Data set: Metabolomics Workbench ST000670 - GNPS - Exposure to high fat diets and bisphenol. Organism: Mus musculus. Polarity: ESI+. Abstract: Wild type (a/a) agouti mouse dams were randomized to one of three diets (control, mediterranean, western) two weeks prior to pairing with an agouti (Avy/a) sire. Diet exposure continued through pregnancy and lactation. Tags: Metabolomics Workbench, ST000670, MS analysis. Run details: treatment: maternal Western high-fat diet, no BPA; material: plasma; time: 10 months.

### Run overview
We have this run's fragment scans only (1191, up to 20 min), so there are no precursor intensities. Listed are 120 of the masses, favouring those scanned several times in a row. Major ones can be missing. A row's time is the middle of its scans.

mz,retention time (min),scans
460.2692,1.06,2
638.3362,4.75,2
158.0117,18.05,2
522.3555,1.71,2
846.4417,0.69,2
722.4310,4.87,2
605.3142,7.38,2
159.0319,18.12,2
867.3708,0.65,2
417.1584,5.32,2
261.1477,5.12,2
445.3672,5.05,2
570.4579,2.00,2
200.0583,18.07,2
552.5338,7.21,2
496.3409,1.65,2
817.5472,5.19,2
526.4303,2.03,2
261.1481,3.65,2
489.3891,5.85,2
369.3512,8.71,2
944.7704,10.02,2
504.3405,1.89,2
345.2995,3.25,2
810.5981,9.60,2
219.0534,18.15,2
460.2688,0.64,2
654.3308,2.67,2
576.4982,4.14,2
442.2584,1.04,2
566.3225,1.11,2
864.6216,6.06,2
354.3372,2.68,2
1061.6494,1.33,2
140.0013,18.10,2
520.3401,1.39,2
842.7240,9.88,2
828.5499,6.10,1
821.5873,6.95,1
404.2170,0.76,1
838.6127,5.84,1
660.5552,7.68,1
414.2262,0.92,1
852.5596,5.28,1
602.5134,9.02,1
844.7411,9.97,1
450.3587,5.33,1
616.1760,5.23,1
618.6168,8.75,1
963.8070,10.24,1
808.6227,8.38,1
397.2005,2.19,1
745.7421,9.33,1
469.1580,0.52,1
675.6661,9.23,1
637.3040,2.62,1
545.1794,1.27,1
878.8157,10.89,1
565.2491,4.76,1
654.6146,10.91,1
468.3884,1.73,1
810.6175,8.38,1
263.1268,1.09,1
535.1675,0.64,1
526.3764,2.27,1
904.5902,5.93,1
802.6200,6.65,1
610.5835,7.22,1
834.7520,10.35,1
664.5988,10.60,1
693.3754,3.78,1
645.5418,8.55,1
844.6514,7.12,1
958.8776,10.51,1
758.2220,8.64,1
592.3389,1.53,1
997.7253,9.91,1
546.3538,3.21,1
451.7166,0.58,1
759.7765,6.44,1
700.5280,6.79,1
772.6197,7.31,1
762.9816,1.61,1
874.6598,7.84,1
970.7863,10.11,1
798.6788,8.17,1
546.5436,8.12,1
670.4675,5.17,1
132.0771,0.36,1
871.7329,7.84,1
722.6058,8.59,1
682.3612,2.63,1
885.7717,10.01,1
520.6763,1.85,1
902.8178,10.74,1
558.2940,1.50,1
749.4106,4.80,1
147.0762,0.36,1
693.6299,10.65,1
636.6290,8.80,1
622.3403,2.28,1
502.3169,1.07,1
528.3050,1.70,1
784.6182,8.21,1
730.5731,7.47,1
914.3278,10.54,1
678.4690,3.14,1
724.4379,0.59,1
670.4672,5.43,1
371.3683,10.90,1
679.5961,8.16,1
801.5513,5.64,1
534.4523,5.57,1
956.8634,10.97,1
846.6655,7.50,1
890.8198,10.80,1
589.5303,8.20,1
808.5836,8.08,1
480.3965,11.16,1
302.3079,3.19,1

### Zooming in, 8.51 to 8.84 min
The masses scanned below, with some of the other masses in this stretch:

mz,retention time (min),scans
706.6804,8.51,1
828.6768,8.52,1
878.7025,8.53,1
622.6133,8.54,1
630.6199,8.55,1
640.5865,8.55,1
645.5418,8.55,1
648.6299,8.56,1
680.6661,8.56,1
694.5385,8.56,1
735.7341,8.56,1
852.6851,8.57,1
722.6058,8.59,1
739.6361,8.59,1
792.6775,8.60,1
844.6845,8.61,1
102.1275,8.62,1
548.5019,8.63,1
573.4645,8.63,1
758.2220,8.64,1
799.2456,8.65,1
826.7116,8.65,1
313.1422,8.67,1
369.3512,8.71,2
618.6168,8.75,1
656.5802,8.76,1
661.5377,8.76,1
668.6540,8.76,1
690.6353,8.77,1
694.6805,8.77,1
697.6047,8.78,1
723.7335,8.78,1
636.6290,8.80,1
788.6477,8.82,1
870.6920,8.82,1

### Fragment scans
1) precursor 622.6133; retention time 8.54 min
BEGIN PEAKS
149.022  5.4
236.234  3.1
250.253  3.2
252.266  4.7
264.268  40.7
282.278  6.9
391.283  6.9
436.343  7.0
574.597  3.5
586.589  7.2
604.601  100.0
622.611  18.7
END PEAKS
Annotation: Level 3: Cer 18:1;O2/22:0 | C40H79NO3 | [M+H]+. Double-bond positions are not determined.
Peak formulas, by exact mass: 622.611 = precursor; 604.601 = C40H78NO2+ (loss of H2O); 586.589 = C40H76NO+ (loss of 2 H2O); 282.278 = C18H36NO+; 264.268 = C18H34N+; 252.266 = C17H34N+

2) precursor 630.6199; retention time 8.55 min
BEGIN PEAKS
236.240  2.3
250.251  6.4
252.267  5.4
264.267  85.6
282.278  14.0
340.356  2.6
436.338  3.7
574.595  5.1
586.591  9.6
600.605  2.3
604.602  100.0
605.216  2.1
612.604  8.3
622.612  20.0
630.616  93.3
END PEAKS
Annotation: The ion is C42H80NO2+. This scan alone may not settle the call.
Peak formulas, by exact mass: 630.616 = precursor; 612.604 = C42H78NO+ (loss of H2O); 604.602 = C40H78NO2+ (loss of C2H2); 586.591 = C40H76NO+ (loss of C2H4O); 574.595 = C39H76NO+ (loss of C3H4O); 282.278 = C18H36NO+; 264.267 = C18H34N+; 252.267 = C17H34N+; 250.251 = C17H32N+

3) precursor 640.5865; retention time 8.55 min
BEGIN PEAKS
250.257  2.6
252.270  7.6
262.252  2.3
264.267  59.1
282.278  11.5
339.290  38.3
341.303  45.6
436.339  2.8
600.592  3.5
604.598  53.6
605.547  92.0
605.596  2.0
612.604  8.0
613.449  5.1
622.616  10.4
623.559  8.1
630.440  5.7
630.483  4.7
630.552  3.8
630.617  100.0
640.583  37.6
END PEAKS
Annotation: The ion is C39H78NO5+. Class: Glycerolipids.
Peak formulas, by exact mass: 640.583 = precursor; 623.559 = C39H75O5+ (loss of NH3); 605.547 = C39H73O4+ (loss of H2O + NH3); 341.303 = C21H41O3+; 339.290 = C21H39O3+; 282.278 = C18H36NO+; 264.267 = C18H34N+

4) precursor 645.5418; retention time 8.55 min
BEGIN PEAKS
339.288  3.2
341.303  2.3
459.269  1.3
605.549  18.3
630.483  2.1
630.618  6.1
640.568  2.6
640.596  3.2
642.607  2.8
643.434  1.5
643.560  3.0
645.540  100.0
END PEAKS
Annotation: Likely formula C39H74O5 ([M+Na]+, ion C39H74NaO5+).
Peak formulas, by exact mass: 645.540 = precursor; 341.303 = C21H41O3+

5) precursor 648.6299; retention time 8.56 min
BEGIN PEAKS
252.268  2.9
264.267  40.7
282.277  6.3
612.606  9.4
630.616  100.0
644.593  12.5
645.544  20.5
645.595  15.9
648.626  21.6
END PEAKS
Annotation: Fragments are those of a ceramide. Mass fits Cer 18:1;O2/24:1, C42H81NO3, as [M+H]+.
Peak formulas, by exact mass: 648.626 = precursor; 630.616 = C42H80NO2+ (loss of H2O); 612.606 = C42H78NO+ (loss of 2 H2O); 282.277 = C18H36NO+; 264.267 = C18H34N+

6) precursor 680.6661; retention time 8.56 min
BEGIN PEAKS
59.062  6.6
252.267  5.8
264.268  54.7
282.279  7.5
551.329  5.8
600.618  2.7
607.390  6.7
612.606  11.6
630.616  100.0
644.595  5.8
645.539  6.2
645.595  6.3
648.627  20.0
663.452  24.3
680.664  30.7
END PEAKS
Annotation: Precursor loses C5H8 to 612.606. Ranked ion formulas (unconfirmed): C42H86N3O3+ 0.33. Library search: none.

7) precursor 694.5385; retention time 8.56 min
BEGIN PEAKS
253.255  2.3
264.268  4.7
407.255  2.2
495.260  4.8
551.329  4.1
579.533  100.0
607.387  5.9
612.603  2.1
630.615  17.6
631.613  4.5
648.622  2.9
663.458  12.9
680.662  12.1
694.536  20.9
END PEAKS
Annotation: The ion is C37H77NO8P+. This scan alone may not settle the call.

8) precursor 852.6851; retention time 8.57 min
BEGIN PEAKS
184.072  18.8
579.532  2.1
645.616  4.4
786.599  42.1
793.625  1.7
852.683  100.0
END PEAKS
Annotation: Ion formula probably C50H95NO7P+.

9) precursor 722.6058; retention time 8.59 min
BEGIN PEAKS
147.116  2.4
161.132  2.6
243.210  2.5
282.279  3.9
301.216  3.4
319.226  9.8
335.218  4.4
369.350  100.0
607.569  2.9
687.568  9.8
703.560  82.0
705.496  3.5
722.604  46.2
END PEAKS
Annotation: Likely formula C47H76O4 ([M+NH4]+, ion C47H80NO4+).
Peak formulas, by exact mass: 722.604 = precursor; 687.568 = C47H75O3+ (loss of H2O + NH3); 369.350 = C27H45+; 319.226 = C20H31O3+

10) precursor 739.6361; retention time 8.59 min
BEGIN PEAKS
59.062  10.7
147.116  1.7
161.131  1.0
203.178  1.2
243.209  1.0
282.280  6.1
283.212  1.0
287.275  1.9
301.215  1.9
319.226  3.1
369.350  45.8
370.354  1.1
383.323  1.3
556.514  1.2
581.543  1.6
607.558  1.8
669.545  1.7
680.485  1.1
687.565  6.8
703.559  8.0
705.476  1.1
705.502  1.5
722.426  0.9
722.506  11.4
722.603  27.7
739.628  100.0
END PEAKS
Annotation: Ion formula probably C47H83N2O4+. Another ion of the same compound would help confirm this.
Peak formulas, by exact mass: 739.628 = precursor; 722.603 = C47H80NO4+ (loss of NH3); 607.558 = C41H71N2O+ (loss of C6H12O3); 369.350 = C27H45+; 319.226 = C20H31O3+; 301.215 = C20H29O2+; 287.275 = C21H35+; 282.280 = C18H36NO+

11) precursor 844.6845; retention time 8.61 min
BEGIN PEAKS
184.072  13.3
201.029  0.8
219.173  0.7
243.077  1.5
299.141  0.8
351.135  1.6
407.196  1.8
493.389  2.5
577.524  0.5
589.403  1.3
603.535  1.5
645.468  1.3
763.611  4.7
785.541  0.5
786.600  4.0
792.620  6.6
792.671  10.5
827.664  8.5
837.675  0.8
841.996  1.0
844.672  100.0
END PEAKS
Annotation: A weak lead: PC 40:1, C48H94NO8P, [M+H]+. This scan alone may not settle the call.
Peak formulas, by exact mass: 844.672 = precursor; 792.620 = C47H87NO6P+; 786.600 = C44H85NO8P+ (loss of C4H10); 603.535 = C39H71O4+; 493.389 = C30H53O5+; 407.196 = C22H32O5P+; 243.077 = C11H16O4P+; 219.173 = C15H23O+; 184.072 = C5H15NO4P+

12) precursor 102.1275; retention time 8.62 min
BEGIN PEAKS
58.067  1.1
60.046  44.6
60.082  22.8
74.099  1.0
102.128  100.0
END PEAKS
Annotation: Ion formula probably C6H16N+.

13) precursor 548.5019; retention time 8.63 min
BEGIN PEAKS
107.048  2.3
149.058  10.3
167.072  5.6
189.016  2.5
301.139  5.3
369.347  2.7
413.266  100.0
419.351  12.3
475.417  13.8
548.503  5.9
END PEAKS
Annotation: The ion is C35H66NO3+. This scan alone may not settle the call. Much of the strong signal is not assigned to this ion.

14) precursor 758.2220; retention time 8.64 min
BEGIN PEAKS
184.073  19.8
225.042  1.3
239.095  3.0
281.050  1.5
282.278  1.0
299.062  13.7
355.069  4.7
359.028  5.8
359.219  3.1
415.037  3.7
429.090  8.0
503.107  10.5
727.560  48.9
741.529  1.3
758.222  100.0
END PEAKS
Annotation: Likely siloxane background ion. This scan alone may not settle the call.

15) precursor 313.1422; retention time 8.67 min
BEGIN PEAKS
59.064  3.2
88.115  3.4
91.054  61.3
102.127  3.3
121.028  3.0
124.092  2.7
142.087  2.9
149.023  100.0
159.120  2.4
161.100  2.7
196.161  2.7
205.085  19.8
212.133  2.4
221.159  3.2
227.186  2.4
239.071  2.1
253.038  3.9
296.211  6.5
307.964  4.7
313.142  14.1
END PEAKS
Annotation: [M+H]+ of C19H20O4; probably Benzyl butyl phthalate, CCCCOC(=O)c1ccccc1C(=O)OCc1ccccc1 or a near isomer. This scan alone may not settle the call.
Peak formulas, by exact mass: 313.142 = precursor; 205.085 = C12H13O3+ (loss of C7H8O); 149.023 = C8H5O3+ (loss of C11H16O); 91.054 = C7H7+

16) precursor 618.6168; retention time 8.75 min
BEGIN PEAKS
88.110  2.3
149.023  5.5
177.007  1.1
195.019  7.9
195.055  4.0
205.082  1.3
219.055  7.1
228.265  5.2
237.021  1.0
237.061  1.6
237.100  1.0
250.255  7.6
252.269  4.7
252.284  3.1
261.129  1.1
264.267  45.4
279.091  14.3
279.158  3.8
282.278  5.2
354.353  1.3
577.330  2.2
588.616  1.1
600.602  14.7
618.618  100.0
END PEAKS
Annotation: Ion formula probably C41H80NO2+. This scan alone may not settle the call.

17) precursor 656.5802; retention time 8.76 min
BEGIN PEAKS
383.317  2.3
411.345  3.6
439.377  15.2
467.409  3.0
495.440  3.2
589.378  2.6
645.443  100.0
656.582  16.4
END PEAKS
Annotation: The ion is C39H78NO6+. Much of the strong signal is not assigned to this ion.

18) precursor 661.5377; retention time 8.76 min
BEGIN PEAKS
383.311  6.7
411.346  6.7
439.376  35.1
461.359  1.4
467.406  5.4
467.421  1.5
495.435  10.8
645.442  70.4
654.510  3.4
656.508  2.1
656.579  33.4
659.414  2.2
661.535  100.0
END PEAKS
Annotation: The ion is C39H74NaO6+.

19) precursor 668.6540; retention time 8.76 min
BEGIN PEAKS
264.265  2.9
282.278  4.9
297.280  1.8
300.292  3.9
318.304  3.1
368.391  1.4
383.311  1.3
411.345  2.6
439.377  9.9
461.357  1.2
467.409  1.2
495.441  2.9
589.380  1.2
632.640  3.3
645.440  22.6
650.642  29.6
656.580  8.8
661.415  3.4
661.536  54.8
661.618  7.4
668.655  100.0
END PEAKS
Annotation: The ion is C42H86NO4+. This scan alone may not settle the call.

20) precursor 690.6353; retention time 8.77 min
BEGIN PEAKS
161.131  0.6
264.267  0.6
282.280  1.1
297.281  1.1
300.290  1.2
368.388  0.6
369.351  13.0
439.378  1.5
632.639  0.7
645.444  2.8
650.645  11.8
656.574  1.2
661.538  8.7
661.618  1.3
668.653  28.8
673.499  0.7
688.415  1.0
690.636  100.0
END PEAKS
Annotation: Likely inorganic or metal-containing ion.

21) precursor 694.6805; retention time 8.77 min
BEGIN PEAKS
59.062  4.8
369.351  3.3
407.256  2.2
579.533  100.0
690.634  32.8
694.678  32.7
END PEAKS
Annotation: Likely inorganic or metal-containing ion.

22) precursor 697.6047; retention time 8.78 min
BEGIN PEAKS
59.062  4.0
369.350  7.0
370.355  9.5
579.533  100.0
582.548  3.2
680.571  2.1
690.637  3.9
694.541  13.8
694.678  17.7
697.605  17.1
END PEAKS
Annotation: Likely inorganic or metal-containing ion.

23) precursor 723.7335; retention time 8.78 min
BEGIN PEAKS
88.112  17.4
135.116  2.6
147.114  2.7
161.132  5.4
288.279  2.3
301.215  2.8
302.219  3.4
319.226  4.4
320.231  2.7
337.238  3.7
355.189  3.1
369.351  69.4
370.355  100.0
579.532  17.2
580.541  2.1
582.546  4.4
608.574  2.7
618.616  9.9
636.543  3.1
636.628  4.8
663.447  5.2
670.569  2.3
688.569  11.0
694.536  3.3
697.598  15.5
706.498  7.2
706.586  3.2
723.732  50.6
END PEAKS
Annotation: Small ions: 161.132 C12H17+, 88.112 C5H14N+. Ranked ion formulas (unconfirmed): C46H95N2O3+ 0.34. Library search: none.

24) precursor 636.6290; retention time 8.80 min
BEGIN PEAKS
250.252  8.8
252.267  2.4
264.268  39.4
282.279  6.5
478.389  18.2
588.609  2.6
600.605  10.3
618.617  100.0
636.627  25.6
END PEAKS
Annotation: Lipid: Cer 18:1;O2/23:0 (C41H81NO3, [M+H]+). Double-bond positions are not determined.
Peak formulas, by exact mass: 636.627 = precursor; 618.617 = C41H80NO2+ (loss of H2O); 600.605 = C41H78NO+ (loss of 2 H2O); 282.279 = C18H36NO+; 264.268 = C18H34N+; 250.252 = C17H32N+

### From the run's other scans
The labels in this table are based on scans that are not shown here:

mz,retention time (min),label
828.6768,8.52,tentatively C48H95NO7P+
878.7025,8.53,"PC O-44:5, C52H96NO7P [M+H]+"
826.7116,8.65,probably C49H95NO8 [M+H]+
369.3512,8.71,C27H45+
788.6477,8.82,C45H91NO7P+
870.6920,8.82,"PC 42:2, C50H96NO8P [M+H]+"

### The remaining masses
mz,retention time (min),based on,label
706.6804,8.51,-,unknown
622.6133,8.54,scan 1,"Cer 18:1;O2/22:0, C40H79NO3 [M+H]+"
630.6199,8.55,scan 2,probably C42H80NO2+
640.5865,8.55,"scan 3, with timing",probably [M+NH4]+ of the molecule that gives 645.5418 (C39H74O5)
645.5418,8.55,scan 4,probably C39H74O5 [M+Na]+
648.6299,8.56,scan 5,"Cer 18:1;O2/24:1, C42H81NO3 [M+H]+"
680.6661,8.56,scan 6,unknown
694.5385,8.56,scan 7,probably C37H77NO8P+
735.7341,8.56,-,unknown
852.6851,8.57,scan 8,tentatively C50H95NO7P+
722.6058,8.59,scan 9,probably C47H76O4 [M+NH4]+
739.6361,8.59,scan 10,tentatively C47H83N2O4+
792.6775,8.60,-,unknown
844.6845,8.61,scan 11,"tentatively PC 40:1, C48H94NO8P [M+H]+"
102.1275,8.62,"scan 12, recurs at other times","tentatively C6H16N+ (perhaps background, or a peak's tail)"
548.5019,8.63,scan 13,probably C35H66NO3+ (the spectrum may be mixed)
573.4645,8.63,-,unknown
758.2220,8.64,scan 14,probably a siloxane background ion
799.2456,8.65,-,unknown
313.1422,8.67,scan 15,"likely Benzyl butyl phthalate or an isomer, C19H20O4 [M+H]+, usually a lab contaminant"
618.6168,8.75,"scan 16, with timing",probably [M+H-H2O]+ of the molecule that gives 636.6290 (Cer 18:1;O2/23:0)
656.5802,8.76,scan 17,probably C39H78NO6+ (the spectrum may be mixed)
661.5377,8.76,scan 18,probably C39H74NaO6+
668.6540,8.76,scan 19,probably C42H86NO4+
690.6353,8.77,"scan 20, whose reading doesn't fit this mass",unknown
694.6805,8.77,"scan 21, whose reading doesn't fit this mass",unknown
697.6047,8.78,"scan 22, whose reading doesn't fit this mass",unknown
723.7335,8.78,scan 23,unknown
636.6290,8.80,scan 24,"Cer 18:1;O2/23:0, C41H81NO3 [M+H]+"

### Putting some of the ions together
- At 8.55 min, 2 masses probably come from one molecule, C39H74O5: 645.5418 [M+Na]+ and 640.5865 [M+NH4]+.
- At 8.80 min, 2 masses probably come from one molecule, Cer 18:1;O2/23:0 (C41H81NO3): 636.6290 [M+H]+ and 618.6168 [M+H-H2O]+.